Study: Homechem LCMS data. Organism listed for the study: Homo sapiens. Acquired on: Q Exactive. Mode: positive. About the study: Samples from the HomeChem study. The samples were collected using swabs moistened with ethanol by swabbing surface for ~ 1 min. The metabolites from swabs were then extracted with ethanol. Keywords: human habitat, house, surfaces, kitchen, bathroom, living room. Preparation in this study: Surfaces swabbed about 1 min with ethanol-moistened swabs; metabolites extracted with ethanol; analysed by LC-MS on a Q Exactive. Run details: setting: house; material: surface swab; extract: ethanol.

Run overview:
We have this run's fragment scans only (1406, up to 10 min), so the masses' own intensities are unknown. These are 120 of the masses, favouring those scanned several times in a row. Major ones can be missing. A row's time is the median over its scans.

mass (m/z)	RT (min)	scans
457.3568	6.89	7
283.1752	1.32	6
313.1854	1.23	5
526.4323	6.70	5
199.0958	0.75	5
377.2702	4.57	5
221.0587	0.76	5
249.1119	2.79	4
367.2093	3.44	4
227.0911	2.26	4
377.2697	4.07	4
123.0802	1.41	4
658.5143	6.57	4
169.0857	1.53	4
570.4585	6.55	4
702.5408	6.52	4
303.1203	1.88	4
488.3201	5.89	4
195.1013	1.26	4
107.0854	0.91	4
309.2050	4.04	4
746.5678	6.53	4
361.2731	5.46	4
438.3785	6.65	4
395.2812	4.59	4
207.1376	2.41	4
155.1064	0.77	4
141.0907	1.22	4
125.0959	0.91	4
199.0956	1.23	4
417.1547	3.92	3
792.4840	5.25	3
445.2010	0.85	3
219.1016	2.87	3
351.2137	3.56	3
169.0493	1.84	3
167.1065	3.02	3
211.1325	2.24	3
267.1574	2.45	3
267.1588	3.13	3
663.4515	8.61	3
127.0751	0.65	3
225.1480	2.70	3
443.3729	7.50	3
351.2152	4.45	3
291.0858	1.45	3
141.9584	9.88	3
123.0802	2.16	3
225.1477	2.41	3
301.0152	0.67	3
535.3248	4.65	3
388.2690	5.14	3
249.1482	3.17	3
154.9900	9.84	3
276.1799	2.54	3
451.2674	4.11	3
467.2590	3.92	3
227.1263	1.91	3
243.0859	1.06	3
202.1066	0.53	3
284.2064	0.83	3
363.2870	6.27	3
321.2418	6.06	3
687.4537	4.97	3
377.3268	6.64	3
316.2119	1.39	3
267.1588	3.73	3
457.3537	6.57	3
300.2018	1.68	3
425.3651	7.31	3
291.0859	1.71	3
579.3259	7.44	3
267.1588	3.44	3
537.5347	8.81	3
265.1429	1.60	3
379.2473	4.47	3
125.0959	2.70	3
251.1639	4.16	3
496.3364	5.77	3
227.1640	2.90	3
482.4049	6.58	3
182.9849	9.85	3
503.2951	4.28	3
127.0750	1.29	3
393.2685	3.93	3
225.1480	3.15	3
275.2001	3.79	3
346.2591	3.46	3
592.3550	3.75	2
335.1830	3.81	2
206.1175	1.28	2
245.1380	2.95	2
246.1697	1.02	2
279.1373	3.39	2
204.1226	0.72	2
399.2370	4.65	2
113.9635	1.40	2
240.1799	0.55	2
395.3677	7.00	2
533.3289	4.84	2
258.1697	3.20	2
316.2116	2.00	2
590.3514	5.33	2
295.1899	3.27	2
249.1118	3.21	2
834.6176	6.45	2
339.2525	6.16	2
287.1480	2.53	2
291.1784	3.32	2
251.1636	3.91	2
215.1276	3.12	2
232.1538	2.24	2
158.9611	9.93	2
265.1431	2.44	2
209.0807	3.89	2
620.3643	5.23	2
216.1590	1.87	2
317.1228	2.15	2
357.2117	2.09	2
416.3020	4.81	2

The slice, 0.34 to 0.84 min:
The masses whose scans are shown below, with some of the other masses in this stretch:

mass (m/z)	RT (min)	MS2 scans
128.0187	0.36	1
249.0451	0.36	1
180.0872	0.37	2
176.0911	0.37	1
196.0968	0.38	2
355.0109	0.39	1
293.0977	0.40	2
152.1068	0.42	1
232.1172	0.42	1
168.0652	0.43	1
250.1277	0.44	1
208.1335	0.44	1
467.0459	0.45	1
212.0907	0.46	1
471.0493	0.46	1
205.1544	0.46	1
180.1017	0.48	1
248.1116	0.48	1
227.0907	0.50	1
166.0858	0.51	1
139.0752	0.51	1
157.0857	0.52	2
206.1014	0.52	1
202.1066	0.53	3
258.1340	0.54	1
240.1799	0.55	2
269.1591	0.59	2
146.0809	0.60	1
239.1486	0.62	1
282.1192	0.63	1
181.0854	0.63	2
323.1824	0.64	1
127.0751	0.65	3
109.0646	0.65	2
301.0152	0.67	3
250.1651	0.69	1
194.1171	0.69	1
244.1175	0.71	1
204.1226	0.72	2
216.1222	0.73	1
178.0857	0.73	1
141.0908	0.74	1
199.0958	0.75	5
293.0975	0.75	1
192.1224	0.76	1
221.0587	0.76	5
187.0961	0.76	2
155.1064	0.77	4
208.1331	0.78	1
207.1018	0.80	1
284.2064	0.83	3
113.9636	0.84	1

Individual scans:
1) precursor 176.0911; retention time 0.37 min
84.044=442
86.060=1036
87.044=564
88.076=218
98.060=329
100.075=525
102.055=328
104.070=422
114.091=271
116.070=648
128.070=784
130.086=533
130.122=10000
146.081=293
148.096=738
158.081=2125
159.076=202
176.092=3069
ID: Best ion formula, uncertain: C7H14NO4+. Some main peaks are unassigned, so the spectrum may be mixed.

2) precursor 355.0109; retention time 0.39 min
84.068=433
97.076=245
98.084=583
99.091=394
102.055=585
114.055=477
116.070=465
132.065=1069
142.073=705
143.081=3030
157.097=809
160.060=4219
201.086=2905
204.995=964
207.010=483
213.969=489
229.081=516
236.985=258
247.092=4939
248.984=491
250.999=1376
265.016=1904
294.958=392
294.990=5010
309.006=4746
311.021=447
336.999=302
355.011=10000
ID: Precursor loses CH2O2 to 309.006, C2H4O2 to 294.990. Low-mass fragments fit 143.081 C6H11N2O2+, 132.065 C5H10NO3+, 116.070 C5H10NO2+, 114.055 C5H8NO2+, 102.055 C4H8NO2+, 99.091 C5H11N2+. No confident formula. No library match.

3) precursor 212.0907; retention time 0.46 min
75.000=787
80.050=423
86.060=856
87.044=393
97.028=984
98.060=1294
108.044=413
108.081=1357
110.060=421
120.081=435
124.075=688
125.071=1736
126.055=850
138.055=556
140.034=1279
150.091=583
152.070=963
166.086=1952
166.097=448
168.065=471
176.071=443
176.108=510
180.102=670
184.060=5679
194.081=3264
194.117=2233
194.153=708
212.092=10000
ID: Best ion formula, uncertain: C10H14NO4+.
Annotated peaks: 80.050 C5H6N+; 86.060 C4H8NO+; 87.044 C4H7O2+; 97.028 C5H5O2+; 98.060 C5H8NO+; 108.044 C6H6NO+; 108.081 C7H10N+; 110.060 C6H8NO+; 120.081 C8H10N+; 124.075 C7H10NO+; 126.055 C6H8NO2+; 138.055 C7H8NO2+; 140.034 C6H6NO3+; 150.091 C9H12NO+; 152.070 C8H10NO2+; 166.086 C9H12NO2+; 168.065 C8H10NO3+; 176.071 C10H10NO2+; 184.060 C8H10NO4+; 194.081 C10H12NO3+; 212.092 C10H14NO4+ (precursor)

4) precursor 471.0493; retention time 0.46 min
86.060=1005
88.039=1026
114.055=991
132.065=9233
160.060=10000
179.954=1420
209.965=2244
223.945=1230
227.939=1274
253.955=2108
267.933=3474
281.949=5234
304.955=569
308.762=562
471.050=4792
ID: Low-mass fragments fit 132.065 C5H10NO3+, 114.055 C5H8NO2+, 88.039 C3H6NO2+, 86.060 C4H8NO+. Candidate ion formulas, none certain: C16H20N2NaO9S2+, score 0.44. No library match.

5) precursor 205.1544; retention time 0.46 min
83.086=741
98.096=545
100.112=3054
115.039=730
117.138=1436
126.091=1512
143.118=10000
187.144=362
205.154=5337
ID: The ion is C9H21N2O3+.
Annotated peaks: 83.086 C6H11+; 98.096 C6H12N+; 100.112 C6H14N+; 117.138 C6H17N2+; 126.091 C7H12NO+; 143.118 C7H15N2O+; 205.154 C9H21N2O3+ (precursor)

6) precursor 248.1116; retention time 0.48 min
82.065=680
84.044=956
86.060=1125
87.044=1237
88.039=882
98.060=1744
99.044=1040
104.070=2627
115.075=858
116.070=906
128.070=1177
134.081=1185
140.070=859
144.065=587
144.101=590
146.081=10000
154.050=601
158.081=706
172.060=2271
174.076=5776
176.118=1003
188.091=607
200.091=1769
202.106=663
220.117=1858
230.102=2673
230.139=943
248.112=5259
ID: Best ion formula, uncertain: C10H18NO6+.
Annotated peaks: 82.065 C5H8N+; 84.044 C4H6NO+; 86.060 C4H8NO+; 87.044 C4H7O2+; 88.039 C3H6NO2+; 98.060 C5H8NO+; 99.044 C5H7O2+; 104.070 C4H10NO2+; 115.075 C6H11O2+; 116.070 C5H10NO2+; 128.070 C6H10NO2+; 134.081 C5H12NO3+; 140.070 C7H10NO2+; 144.065 C6H10NO3+; 144.101 C7H14NO2+; 146.081 C6H12NO3+; 154.050 C7H8NO3+; 158.081 C7H12NO3+; 172.060 C7H10NO4+; 174.076 C7H12NO4+; 188.091 C8H14NO4+; 200.091 C9H14NO4+; 220.117 C9H18NO5+; 230.102 C10H16NO5+; 248.112 C10H18NO6+ (precursor)

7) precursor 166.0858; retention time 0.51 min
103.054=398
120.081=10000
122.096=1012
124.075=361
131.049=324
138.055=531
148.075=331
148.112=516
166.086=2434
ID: Neutral formula C9H11NO2 ([M+H]+); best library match Phenylalanine, SMILES NC(Cc1ccccc1)C(=O)O.
Annotated peaks: 103.054 C8H7+; 120.081 C8H10N+; 131.049 C9H7O+; 166.086 C9H12NO2+ (precursor)

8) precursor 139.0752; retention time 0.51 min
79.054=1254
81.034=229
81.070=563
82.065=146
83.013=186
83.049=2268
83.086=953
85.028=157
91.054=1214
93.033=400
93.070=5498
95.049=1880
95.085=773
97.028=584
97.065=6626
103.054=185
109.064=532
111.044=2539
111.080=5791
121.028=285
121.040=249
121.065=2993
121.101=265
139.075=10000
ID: The ion is C8H11O2+.
Annotated peaks: 79.054 C6H7+; 81.070 C6H9+; 83.049 C5H7O+; 83.086 C6H11+; 91.054 C7H7+; 93.033 C6H5O+; 93.070 C7H9+; 95.049 C6H7O+; 95.085 C7H11+; 97.028 C5H5O2+; 97.065 C6H9O+; 109.064 C7H9O+; 111.044 C6H7O2+; 111.080 C7H11O+; 121.065 C8H9O+; 139.075 C8H11O2+ (precursor)

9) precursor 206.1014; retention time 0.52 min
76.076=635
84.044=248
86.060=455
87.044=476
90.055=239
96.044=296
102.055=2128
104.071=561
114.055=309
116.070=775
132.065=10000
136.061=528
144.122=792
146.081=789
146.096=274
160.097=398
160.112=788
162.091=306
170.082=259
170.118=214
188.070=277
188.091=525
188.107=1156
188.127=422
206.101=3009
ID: Likely formula C8H15NO5 ([M+H]+, ion C8H16NO5+). Likely class: Carboxylic acids and derivatives.
Annotated peaks: 76.076 C3H10NO+; 86.060 C4H8NO+; 87.044 C4H7O2+; 102.055 C4H8NO2+; 104.071 C4H10NO2+; 116.070 C5H10NO2+; 132.065 C5H10NO3+; 146.081 C6H12NO3+; 188.091 C8H14NO4+; 206.101 C8H16NO5+ (precursor)

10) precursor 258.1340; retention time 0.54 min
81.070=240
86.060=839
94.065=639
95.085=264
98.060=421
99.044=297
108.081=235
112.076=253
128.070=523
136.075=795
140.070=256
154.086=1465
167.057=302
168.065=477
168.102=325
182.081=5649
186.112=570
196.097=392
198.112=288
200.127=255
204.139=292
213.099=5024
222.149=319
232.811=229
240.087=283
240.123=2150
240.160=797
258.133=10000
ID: Likely formula C12H19NO5 ([M+H]+, ion C12H20NO5+).
Annotated peaks: 81.070 C6H9+; 86.060 C4H8NO+; 94.065 C6H8N+; 95.085 C7H11+; 98.060 C5H8NO+; 99.044 C5H7O2+; 108.081 C7H10N+; 112.076 C6H10NO+; 128.070 C6H10NO2+; 136.075 C8H10NO+; 140.070 C7H10NO2+; 154.086 C8H12NO2+; 168.065 C8H10NO3+; 168.102 C9H14NO2+; 182.081 C9H12NO3+; 186.112 C9H16NO3+; 196.097 C10H14NO3+; 198.112 C10H16NO3+; 200.127 C10H18NO3+; 213.099 C10H15NO4+•; 240.123 C12H18NO4+; 258.133 C12H20NO5+ (precursor)

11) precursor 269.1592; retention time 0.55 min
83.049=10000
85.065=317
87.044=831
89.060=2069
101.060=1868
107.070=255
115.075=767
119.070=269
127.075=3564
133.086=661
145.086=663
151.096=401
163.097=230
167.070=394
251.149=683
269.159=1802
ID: Likely formula C11H24O7 ([M+H]+, ion C11H25O7+). Likely class: Organooxygen compounds.
Chance of each structure for C11H24O7 [M+H]+: OCCOCCOCCOCC(CO)(CO)CO, p=0.14; OCCOCC(CO)(COCCO)COCCO, p=0.03; OCCOCCC(O)C(O)(CO)CCOCCO, p=0.03; none of these, p=0.80
Annotated peaks: 83.049 C5H7O+; 87.044 C4H7O2+; 89.060 C4H9O2+; 101.060 C5H9O2+; 115.075 C6H11O2+; 127.075 C7H11O2+; 133.086 C6H13O3+; 145.086 C7H13O3+; 151.096 C6H15O4+; 251.149 C11H23O6+; 269.159 C11H25O7+ (precursor)

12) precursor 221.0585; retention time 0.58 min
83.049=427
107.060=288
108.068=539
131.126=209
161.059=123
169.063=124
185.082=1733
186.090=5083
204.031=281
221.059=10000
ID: The ion is C10H10ClN4+.
Annotated peaks: 107.060 C6H7N2+; 108.068 C6H8N2+•; 185.082 C10H9N4+; 186.090 C10H10N4+•; 204.031 C10H7ClN3+; 221.059 C10H10ClN4+ (precursor)

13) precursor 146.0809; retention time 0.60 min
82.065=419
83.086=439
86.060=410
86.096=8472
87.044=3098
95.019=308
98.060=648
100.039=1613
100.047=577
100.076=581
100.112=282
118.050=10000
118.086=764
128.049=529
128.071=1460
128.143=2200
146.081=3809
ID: Likely formula C6H11NO3 ([M+H]+, ion C6H12NO3+).
Annotated peaks: 82.065 C5H8N+; 86.060 C4H8NO+; 87.044 C4H7O2+; 98.060 C5H8NO+; 100.039 C4H6NO2+; 100.076 C5H10NO+; 118.050 C4H8NO3+; 118.086 C5H12NO2+; 128.071 C6H10NO2+; 146.081 C6H12NO3+ (precursor)

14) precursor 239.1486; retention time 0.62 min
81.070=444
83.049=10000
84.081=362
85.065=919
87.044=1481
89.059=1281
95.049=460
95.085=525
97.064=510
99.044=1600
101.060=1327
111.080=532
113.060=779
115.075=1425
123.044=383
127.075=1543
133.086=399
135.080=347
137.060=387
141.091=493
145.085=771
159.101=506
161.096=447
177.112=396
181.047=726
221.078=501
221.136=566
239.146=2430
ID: Likely formula C10H22O6 ([M+H]+, ion C10H23O6+).
Annotated peaks: 81.070 C6H9+; 83.049 C5H7O+; 85.065 C5H9O+; 87.044 C4H7O2+; 89.059 C4H9O2+; 95.049 C6H7O+; 95.085 C7H11+; 97.064 C6H9O+; 99.044 C5H7O2+; 101.060 C5H9O2+; 111.080 C7H11O+; 113.060 C6H9O2+; 115.075 C6H11O2+; 127.075 C7H11O2+; 141.091 C8H13O2+; 145.085 C7H13O3+; 159.101 C8H15O3+; 239.146 C10H23O6+ (precursor)

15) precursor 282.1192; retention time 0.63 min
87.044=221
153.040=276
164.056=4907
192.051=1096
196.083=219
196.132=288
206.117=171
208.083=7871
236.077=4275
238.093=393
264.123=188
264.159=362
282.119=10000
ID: Likely formula C11H15N5O4 ([M+H]+, ion C11H16N5O4+). Likely class: Imidazopyrimidines.
Annotated peaks: 164.056 C6H6N5O+; 192.051 C7H6N5O2+; 208.083 C8H10N5O2+; 236.077 C9H10N5O3+; 238.093 C9H12N5O3+; 282.119 C11H16N5O4+ (precursor)

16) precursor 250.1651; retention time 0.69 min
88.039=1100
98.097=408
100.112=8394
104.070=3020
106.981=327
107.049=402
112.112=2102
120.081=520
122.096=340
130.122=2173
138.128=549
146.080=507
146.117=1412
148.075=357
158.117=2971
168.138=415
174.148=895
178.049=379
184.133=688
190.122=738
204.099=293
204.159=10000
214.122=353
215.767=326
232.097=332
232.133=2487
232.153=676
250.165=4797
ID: Likely formula C11H23NO5 ([M+H]+, ion C11H24NO5+). Likely class: Carboxylic acids and derivatives.
Chance of each structure for C11H23NO5 [M+H]+: CCCCCC(NCC(O)C(O)CO)C(=O)O (in silico), p=0.09; CCCCCC(NC(CO)(CO)CO)C(=O)O (in silico), p=0.03; none of these, p=0.88
Annotated peaks: 88.039 C3H6NO2+; 98.097 C6H12N+; 100.112 C6H14N+; 104.070 C4H10NO2+; 107.049 C7H7O+; 112.112 C7H14N+; 120.081 C8H10N+; 130.122 C7H16NO+; 138.128 C9H16N+; 146.080 C6H12NO3+; 146.117 C7H16NO2+; 158.117 C8H16NO2+; 168.138 C10H18NO+; 174.148 C9H20NO2+; 184.133 C10H18NO2+; 204.159 C10H22NO3+; 232.153 C11H22NO4+; 250.165 C11H24NO5+ (precursor)

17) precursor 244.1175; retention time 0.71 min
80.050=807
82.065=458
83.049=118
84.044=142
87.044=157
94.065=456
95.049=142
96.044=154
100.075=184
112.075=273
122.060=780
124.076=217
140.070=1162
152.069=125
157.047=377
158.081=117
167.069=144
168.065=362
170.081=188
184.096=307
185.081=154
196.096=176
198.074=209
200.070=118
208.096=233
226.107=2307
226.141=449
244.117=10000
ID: The ion is C11H18NO5+.
Annotated peaks: 80.050 C5H6N+; 82.065 C5H8N+; 83.049 C5H7O+; 84.044 C4H6NO+; 87.044 C4H7O2+; 94.065 C6H8N+; 95.049 C6H7O+; 96.044 C5H6NO+; 100.075 C5H10NO+; 112.075 C6H10NO+; 122.060 C7H8NO+; 124.076 C7H10NO+; 140.070 C7H10NO2+; 152.069 C8H10NO2+; 158.081 C7H12NO3+; 167.069 C9H11O3+; 168.065 C8H10NO3+; 170.081 C8H12NO3+; 184.096 C9H14NO3+; 185.081 C9H13O4+; 196.096 C10H14NO3+; 208.096 C11H14NO3+; 226.107 C11H16NO4+; 244.117 C11H18NO5+ (precursor)

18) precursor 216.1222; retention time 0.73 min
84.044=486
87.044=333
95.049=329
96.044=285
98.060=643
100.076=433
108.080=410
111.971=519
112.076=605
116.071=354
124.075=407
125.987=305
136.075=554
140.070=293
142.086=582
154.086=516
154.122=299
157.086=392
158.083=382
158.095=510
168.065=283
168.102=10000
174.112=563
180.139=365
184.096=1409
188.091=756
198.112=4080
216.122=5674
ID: The ion is C10H18NO4+.
Annotated peaks: 84.044 C4H6NO+; 98.060 C5H8NO+; 100.076 C5H10NO+; 108.080 C7H10N+; 112.076 C6H10NO+; 124.075 C7H10NO+; 136.075 C8H10NO+; 142.086 C7H12NO2+; 154.086 C8H12NO2+; 168.102 C9H14NO2+; 174.112 C8H16NO3+; 184.096 C9H14NO3+; 188.091 C8H14NO4+; 198.112 C10H16NO3+; 216.122 C10H18NO4+ (precursor)

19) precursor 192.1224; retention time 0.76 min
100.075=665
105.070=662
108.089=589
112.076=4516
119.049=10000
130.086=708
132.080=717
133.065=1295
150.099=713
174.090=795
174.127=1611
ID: Best ion formula, uncertain: C8H18NO4+.

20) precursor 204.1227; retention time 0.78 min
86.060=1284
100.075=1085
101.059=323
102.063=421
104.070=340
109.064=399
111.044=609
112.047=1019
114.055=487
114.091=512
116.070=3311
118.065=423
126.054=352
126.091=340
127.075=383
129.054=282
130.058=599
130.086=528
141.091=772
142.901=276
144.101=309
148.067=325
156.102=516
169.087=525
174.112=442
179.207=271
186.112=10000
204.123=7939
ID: The ion is C9H18NO4+.
Annotated peaks: 86.060 C4H8NO+; 100.075 C5H10NO+; 111.044 C6H7O2+; 114.055 C5H8NO2+; 114.091 C6H12NO+; 116.070 C5H10NO2+; 118.065 C8H8N+; 130.086 C6H12NO2+; 141.091 C8H13O2+; 156.102 C8H14NO2+; 174.112 C8H16NO3+; 186.112 C9H16NO3+; 204.123 C9H18NO4+ (precursor)

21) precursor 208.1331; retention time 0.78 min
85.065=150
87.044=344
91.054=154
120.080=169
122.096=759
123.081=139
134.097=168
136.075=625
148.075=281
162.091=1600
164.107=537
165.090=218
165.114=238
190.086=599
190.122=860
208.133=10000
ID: The ion is C12H18NO2+.
Annotated peaks: 85.065 C5H9O+; 87.044 C4H7O2+; 91.054 C7H7+; 120.080 C8H10N+; 122.096 C8H12N+; 123.081 C8H11O+; 134.097 C9H12N+; 136.075 C8H10NO+; 148.075 C9H10NO+; 162.091 C10H12NO+; 164.107 C10H14NO+; 165.090 C10H13O2+; 165.114 C10H15NO+•; 190.122 C12H16NO+; 208.133 C12H18NO2+ (precursor)

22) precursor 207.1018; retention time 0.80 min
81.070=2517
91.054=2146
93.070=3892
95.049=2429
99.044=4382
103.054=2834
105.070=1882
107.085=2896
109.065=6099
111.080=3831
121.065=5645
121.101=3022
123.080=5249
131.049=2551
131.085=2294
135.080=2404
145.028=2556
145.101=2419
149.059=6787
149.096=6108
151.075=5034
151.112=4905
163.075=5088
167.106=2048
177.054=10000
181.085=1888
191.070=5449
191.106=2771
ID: Best ion formula, uncertain: C12H15O3+.
Annotated peaks: 81.070 C6H9+; 91.054 C7H7+; 93.070 C7H9+; 95.049 C6H7O+; 99.044 C5H7O2+; 103.054 C8H7+; 105.070 C8H9+; 107.085 C8H11+; 109.065 C7H9O+; 111.080 C7H11O+; 121.065 C8H9O+; 121.101 C9H13+; 123.080 C8H11O+; 131.049 C9H7O+; 131.085 C10H11+; 135.080 C9H11O+; 145.028 C9H5O2+; 145.101 C11H13+; 149.059 C9H9O2+; 149.096 C10H13O+; 151.075 C9H11O2+; 151.112 C10H15O+; 163.075 C10H11O2+; 177.054 C10H9O3+; 181.085 C10H13O3+; 191.070 C11H11O3+

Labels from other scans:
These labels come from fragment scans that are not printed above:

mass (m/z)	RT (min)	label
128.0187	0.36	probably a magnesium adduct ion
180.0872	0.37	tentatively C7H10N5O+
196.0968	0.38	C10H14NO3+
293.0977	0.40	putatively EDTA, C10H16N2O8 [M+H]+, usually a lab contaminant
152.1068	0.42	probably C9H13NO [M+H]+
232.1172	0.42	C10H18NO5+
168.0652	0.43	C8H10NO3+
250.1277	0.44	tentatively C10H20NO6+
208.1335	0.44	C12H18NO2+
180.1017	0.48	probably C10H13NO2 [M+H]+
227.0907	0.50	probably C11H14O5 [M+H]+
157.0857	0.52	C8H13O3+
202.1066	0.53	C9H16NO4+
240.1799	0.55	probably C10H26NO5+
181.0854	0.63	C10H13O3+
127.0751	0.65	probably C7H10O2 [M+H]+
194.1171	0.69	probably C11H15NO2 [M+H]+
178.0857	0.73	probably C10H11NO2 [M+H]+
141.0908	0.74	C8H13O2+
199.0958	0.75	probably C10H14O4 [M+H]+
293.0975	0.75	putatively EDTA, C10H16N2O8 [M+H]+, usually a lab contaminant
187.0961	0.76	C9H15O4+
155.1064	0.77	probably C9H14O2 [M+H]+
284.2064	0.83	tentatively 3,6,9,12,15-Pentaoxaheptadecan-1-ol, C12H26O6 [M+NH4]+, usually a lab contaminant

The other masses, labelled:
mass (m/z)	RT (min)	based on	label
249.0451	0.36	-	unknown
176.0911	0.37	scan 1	tentatively C7H14NO4+ (the spectrum may be mixed)
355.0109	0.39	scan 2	unknown
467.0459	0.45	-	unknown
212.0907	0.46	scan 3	tentatively C10H14NO4+
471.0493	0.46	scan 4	unknown
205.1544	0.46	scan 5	C9H21N2O3+
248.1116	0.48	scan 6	tentatively C10H18NO6+
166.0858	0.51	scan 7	putatively Phenylalanine, C9H11NO2 [M+H]+
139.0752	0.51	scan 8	C8H11O2+
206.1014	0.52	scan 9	probably C8H15NO5 [M+H]+
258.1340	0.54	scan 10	probably C12H19NO5 [M+H]+
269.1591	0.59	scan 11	probably C11H24O7 [M+H]+
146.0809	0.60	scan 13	probably C6H11NO3 [M+H]+
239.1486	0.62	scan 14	probably C10H22O6 [M+H]+
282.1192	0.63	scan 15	probably C11H15N5O4 [M+H]+
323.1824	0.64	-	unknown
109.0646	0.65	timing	probably [M+H-H2O]+ of the molecule that gives 127.0751 (C7H10O2)
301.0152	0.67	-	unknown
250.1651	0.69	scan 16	probably C11H23NO5 [M+H]+
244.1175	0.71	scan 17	C11H18NO5+
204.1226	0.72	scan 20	C9H18NO4+
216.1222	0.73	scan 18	C10H18NO4+
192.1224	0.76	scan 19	tentatively C8H18NO4+
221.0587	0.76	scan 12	C10H10ClN4+
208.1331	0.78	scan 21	C12H18NO2+
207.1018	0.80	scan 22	tentatively C12H15O3+
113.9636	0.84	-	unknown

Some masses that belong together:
- At 0.65 min, 2 masses probably come from one molecule, C7H10O2: 127.0751 [M+H]+ and 109.0646 [M+H-H2O]+.